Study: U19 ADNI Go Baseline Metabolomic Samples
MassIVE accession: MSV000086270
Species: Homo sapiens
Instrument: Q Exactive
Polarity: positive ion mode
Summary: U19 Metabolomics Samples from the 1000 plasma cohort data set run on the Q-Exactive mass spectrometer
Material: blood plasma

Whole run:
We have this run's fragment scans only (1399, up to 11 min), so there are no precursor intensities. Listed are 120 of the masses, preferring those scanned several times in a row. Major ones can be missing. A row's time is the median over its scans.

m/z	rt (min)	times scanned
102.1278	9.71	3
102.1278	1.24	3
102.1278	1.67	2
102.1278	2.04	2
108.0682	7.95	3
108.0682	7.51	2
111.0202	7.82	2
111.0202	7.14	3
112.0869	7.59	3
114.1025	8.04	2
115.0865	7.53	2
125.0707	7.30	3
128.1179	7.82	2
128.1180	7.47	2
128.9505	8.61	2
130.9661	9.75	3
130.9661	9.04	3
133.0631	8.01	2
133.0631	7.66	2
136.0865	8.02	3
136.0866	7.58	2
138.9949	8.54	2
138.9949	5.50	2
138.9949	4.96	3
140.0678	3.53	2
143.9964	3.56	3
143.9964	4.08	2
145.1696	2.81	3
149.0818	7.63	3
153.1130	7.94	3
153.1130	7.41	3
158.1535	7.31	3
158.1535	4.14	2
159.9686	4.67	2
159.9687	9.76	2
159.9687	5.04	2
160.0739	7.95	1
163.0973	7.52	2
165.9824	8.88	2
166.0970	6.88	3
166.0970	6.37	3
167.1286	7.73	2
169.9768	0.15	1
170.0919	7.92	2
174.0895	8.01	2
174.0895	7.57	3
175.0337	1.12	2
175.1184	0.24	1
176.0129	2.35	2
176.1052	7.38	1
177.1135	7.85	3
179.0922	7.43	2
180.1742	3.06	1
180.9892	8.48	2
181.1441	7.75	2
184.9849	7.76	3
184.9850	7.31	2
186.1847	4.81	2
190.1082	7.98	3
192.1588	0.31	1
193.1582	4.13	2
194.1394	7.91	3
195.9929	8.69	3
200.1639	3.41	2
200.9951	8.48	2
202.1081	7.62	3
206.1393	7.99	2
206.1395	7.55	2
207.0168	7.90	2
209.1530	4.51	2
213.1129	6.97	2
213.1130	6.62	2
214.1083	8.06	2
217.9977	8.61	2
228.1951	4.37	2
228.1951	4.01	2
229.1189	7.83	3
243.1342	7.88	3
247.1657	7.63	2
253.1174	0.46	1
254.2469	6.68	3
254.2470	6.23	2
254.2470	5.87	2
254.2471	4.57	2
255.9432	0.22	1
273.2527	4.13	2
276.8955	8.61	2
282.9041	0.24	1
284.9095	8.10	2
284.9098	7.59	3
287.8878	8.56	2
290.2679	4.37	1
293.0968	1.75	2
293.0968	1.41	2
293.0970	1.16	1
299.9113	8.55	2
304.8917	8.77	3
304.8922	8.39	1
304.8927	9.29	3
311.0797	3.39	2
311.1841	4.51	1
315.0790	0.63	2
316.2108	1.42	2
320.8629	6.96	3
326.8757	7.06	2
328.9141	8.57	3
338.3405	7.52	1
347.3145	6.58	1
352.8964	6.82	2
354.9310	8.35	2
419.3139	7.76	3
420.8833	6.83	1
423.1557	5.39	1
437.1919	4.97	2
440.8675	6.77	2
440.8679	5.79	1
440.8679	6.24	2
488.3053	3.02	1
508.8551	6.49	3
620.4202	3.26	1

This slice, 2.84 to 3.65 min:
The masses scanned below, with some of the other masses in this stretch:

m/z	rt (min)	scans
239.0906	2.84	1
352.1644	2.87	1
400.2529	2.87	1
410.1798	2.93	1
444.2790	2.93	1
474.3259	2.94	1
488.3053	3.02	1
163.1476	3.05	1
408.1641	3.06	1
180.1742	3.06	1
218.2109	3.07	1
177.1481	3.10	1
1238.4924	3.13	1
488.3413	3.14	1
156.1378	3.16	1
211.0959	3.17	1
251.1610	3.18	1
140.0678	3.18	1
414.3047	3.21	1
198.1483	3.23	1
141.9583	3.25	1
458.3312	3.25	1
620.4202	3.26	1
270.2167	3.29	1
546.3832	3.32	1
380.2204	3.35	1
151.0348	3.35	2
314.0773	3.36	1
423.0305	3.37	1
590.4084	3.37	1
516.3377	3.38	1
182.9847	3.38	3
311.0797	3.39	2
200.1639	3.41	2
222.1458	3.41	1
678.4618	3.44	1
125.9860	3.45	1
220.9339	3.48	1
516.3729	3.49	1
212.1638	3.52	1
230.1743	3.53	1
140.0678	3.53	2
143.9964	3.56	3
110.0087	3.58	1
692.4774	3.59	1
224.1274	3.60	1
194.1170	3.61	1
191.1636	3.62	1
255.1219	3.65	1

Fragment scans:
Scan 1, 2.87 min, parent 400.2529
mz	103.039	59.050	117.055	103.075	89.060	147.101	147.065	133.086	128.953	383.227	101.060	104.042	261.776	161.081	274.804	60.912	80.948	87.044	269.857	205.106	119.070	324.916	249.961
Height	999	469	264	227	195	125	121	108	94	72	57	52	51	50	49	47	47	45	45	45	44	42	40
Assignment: C17H38NO9+; most likely C17H34O9 as [M+NH4]+. No structure assigned. (p = 0.98).
Possible structures for C17H34O9 [M+NH4]+ (probability): CCOCCOCCOCCOCCOCCOCCOCC(=O)OC: 0.14 | CCOC(=O)COCCOCCOCCOCCOCCOCCOC: 0.12 | something else: 0.74
Assigned peaks: 383.227: C17H35O9+ (loss of NH3) | 205.106: C9H17O5+ | 161.081: C7H13O4+ | 147.101: C7H15O3+ | 147.065: C6H11O4+ | 133.086: C6H13O3+ | 119.070: C5H11O3+ | 117.055: C5H9O3+ | 103.075: C5H11O2+ | 103.039: C4H7O3+ | 101.060: C5H9O2+ | 89.060: C4H9O2+ | 87.044: C4H7O2+ | 59.050: C3H7O+

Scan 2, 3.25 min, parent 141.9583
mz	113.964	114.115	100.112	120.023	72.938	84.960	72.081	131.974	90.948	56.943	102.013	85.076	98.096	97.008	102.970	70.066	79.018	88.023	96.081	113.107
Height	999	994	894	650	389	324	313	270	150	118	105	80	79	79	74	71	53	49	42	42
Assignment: Reads as iron adduct ion (FeC3H4NO2+). (p = 0.97)

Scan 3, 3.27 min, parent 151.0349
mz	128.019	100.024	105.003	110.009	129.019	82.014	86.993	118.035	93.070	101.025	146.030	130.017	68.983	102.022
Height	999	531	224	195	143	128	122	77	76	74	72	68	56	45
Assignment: Reads as magnesium adduct ion (MgC5H7N2O2+). (p = 0.79)

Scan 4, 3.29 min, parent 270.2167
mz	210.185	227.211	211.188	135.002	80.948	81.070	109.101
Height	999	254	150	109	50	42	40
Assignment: C14H28N3O2+; most likely C14H27N3O2 as [M+H]+. No structure assigned. (p = 0.88).
Assigned peaks: 227.211: C13H27N2O+ (loss of HNCO) | 210.185: C13H24NO+ (loss of CH4N2O) | 109.101: C8H13+ | 81.070: C6H9+

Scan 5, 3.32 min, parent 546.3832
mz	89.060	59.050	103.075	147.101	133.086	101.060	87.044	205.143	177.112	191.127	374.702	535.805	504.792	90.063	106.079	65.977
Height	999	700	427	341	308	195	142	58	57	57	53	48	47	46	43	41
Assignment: Ion formula probably C25H56NO11+. (p = 0.61).
Possible structures for C25H52O11 [M+NH4]+ (probability): CCCCOCCOCCOCCOCCOCCOCCOCCOCCOCCOCCOC: 0.24 | something else: 0.76
Assigned peaks: 205.143: C10H21O4+ | 191.127: C9H19O4+ | 177.112: C8H17O4+ | 147.101: C7H15O3+ | 133.086: C6H13O3+ | 103.075: C5H11O2+ | 101.060: C5H9O2+ | 89.060: C4H9O2+ | 87.044: C4H7O2+ | 59.050: C3H7O+

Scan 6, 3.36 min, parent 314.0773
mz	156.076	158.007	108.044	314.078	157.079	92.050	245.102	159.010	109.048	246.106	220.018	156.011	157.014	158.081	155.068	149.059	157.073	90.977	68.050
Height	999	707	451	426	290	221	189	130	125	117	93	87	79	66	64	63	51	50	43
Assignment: Fragments with one fitting formula: 156.076 C6H10N3O2+, 108.044 C6H6NO+, 92.050 C6H6N+.

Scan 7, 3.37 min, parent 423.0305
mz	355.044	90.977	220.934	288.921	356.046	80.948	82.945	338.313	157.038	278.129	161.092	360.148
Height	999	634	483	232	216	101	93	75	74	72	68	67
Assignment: Reads as inorganic or metal-containing ion. (p = 0.80)

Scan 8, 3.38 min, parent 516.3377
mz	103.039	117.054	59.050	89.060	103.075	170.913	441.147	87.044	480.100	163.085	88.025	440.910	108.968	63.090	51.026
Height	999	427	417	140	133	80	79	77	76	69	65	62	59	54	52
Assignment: C23H50NO11+; most likely C23H46O11 as [M+NH4]+. No structure assigned. (p = 0.79).
Possible structures for C23H46O11 [M+NH4]+ (probability): COCCOCCOCCOCCOCCOCCOCCOCCOCC(=O)OC(C)(C)C: 0.33 | CCCCOCCOCCOCCOCCOCCOCCOCCOCCOCC(=O)OC: 0.13 | something else: 0.54
Assigned peaks: 117.054: C5H9O3+ | 103.075: C5H11O2+ | 103.039: C4H7O3+ | 89.060: C4H9O2+ | 87.044: C4H7O2+ | 59.050: C3H7O+

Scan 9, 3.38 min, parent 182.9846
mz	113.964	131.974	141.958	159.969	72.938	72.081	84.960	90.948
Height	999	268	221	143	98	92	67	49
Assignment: Reads as inorganic or metal-containing ion. (p = 0.80)

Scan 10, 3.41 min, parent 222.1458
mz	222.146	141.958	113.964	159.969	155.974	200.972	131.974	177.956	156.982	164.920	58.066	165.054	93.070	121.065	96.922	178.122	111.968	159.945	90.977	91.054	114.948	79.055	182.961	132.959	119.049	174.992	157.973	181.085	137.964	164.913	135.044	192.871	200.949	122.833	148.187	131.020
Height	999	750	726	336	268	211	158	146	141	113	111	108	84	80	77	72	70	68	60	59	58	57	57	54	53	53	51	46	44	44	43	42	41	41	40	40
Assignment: The ion is C11H21NNaO2+. Another ion of the same compound would help confirm this. Some main peaks are unassigned, so the spectrum may be mixed.

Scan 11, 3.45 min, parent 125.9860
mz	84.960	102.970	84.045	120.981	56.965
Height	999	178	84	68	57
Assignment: Reads as calcium adduct ion (CaC3H4NO2+). (p = 0.65)

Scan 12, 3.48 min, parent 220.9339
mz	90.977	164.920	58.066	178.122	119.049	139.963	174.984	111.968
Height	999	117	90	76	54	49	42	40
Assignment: Reads as inorganic or metal-containing ion. This scan alone may not settle the call. (p = 0.78)

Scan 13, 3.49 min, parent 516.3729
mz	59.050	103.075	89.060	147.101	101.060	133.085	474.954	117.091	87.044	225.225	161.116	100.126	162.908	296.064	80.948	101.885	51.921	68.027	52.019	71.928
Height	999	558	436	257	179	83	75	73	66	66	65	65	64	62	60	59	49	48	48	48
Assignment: Ion formula probably C24H54NO10+. This spectrum alone may not be enough to confirm it. (p = 0.62).
Assigned peaks: 161.116: C8H17O3+ | 147.101: C7H15O3+ | 133.085: C6H13O3+ | 117.091: C6H13O2+ | 103.075: C5H11O2+ | 101.060: C5H9O2+ | 89.060: C4H9O2+ | 87.044: C4H7O2+ | 59.050: C3H7O+

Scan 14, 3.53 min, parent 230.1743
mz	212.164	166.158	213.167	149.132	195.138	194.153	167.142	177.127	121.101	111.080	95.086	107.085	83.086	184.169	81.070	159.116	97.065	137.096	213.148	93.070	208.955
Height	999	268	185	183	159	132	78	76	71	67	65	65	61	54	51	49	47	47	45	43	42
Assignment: C12H24NO3+; most likely C12H23NO3 as [M+H]+. No structure assigned. (p = 0.96). Likely class: Fatty Acyls.
Possible structures for C12H23NO3 [M+H]+ (probability): 12-amino-12-oxododecanoic acid, NC(=O)CCCCCCCCCCC(=O)O (in silico): 0.21 | something else: 0.79
Assigned peaks: 213.148: C12H21O3+ (loss of NH3) | 212.164: C12H22NO2+ (loss of H2O) | 195.138: C12H19O2+ (loss of H2O + NH3) | 194.153: C12H20NO+ (loss of 2 H2O) | 184.169: C11H22NO+ (loss of CH2O2) | 177.127: C12H17O+ (loss of 2 H2O + NH3) | 167.142: C11H19O+ (loss of CH5NO2) | 166.158: C11H20N+ (loss of CH2O2 + H2O) | 159.116: C12H15+ | 149.132: C11H17+ | 137.096: C9H13O+ | 121.101: C9H13+ | 111.080: C7H11O+ | 107.085: C8H11+ | 97.065: C6H9O+ | 95.086: C7H11+ | 93.070: C7H9+ | 83.086: C6H11+ | 81.070: C6H9+

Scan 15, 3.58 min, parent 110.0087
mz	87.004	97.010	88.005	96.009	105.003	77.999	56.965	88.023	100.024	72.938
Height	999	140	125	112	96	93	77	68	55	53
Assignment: Reads as magnesium adduct ion (MgC3H4NO2+). (p = 0.94)

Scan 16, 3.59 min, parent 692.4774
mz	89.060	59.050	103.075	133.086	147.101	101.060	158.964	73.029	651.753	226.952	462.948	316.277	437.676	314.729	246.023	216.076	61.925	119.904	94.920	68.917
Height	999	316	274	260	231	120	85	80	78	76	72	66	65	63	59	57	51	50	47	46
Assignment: C32H70NO14+; most likely C32H66O14 as [M+NH4]+. No structure assigned. (p = 0.70).
Assigned peaks: 147.101: C7H15O3+ | 133.086: C6H13O3+ | 103.075: C5H11O2+ | 101.060: C5H9O2+ | 89.060: C4H9O2+ | 73.029: C3H5O2+ | 59.050: C3H7O+

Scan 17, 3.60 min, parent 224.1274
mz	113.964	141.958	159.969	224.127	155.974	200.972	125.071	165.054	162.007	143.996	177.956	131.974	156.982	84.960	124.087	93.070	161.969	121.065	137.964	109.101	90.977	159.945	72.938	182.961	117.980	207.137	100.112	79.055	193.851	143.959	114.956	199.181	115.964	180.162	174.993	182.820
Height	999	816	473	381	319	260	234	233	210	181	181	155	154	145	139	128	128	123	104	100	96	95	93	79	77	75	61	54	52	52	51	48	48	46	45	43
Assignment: Ion formula probably C12H18NO3+. This spectrum alone may not be enough to confirm it. Some main peaks are unassigned, so the spectrum may be mixed.

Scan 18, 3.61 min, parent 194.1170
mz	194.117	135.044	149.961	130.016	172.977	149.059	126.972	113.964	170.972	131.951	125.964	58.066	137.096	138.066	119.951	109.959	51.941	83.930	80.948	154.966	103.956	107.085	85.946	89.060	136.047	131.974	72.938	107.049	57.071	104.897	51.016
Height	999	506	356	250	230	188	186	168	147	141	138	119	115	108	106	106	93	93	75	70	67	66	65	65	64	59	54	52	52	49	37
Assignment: The ion is C11H16NO2+. This scan alone may not settle the call. Some main peaks are unassigned, so the spectrum may be mixed.

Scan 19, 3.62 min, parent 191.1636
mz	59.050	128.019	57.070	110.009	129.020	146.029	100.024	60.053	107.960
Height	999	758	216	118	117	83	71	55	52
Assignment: C10H23O3+; most likely C10H22O3 as [M+H]+. No structure assigned. (p = 0.91).
Possible structures for C10H22O3 [M+H]+ (probability): 1-(1-butoxypropan-2-yloxy)propan-2-ol, CCCCOCC(C)OCC(C)O: 0.27 | 2-(2-butoxypropoxy)propan-1-ol, CCCCOC(C)COC(C)CO: 0.05 | 3-(3-butoxypropoxy)propan-1-ol, CCCCOCCCOCCCO (in silico): 0.03 | 1-(2-butoxypropoxy)propan-2-ol, CCCCOC(C)COCC(C)O: 0.03 | something else: 0.62
Assigned peaks: 59.050: C3H7O+ | 57.070: C4H9+

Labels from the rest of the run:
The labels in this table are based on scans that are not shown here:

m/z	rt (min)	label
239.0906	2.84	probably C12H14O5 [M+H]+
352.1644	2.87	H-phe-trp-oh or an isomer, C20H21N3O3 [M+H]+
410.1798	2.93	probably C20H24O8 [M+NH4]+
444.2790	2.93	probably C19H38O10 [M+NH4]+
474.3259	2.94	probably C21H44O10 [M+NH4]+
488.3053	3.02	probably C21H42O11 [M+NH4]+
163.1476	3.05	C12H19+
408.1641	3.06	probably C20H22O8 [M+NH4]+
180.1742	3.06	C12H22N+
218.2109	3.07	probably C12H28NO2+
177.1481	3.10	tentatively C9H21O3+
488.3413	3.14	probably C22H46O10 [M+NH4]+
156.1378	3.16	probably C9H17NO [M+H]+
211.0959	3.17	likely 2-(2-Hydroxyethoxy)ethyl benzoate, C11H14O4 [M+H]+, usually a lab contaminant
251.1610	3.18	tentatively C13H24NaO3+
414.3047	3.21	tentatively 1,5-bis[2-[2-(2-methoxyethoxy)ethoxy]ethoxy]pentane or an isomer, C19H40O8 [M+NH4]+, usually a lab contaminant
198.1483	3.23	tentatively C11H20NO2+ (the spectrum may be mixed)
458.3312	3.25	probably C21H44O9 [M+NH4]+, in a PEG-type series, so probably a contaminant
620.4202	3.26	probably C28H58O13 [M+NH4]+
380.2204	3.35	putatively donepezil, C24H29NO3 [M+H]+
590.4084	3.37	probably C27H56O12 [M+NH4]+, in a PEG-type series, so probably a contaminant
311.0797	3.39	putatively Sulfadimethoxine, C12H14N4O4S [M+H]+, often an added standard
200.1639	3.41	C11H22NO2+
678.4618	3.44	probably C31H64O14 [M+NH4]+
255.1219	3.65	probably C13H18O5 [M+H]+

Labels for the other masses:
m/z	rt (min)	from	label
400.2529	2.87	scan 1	probably C17H34O9 [M+NH4]+
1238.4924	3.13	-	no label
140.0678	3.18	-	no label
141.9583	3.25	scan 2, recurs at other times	probably an iron adduct ion (perhaps background, or a peak's tail)
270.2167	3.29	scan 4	probably C14H27N3O2 [M+H]+
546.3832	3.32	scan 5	tentatively C25H56NO11+, in a PEG-type series, so probably a contaminant
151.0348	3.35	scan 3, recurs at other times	probably a magnesium adduct ion (perhaps background, or a peak's tail)
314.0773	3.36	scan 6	no label
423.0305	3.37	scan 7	probably an inorganic or metal-containing ion
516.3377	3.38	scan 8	probably C23H46O11 [M+NH4]+
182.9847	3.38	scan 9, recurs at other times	probably an inorganic or metal-containing ion (perhaps background, or a peak's tail)
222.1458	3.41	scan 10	probably C11H21NNaO2+ (the spectrum may be mixed)
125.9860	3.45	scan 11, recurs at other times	probably a calcium adduct ion (perhaps background, or a peak's tail)
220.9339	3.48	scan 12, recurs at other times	probably an inorganic or metal-containing ion (perhaps background, or a peak's tail)
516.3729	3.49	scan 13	tentatively C24H54NO10+
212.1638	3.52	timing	probably [M+H-H2O]+ of the molecule that gives 230.1743 (C12H23NO3)
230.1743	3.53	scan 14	probably C12H23NO3 [M+H]+
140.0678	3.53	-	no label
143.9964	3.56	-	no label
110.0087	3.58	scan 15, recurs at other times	probably a magnesium adduct ion (perhaps background, or a peak's tail)
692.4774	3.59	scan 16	probably C32H66O14 [M+NH4]+
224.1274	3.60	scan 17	tentatively C12H18NO3+ (the spectrum may be mixed)
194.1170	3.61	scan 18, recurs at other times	probably C11H16NO2+ (the spectrum may be mixed) (perhaps background, or a peak's tail)
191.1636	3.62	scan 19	probably C10H22O3 [M+H]+

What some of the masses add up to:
- At 3.53 min, 2 masses probably come from one molecule, C12H23NO3: 230.1743 [M+H]+ and 212.1638 [M+H-H2O]+.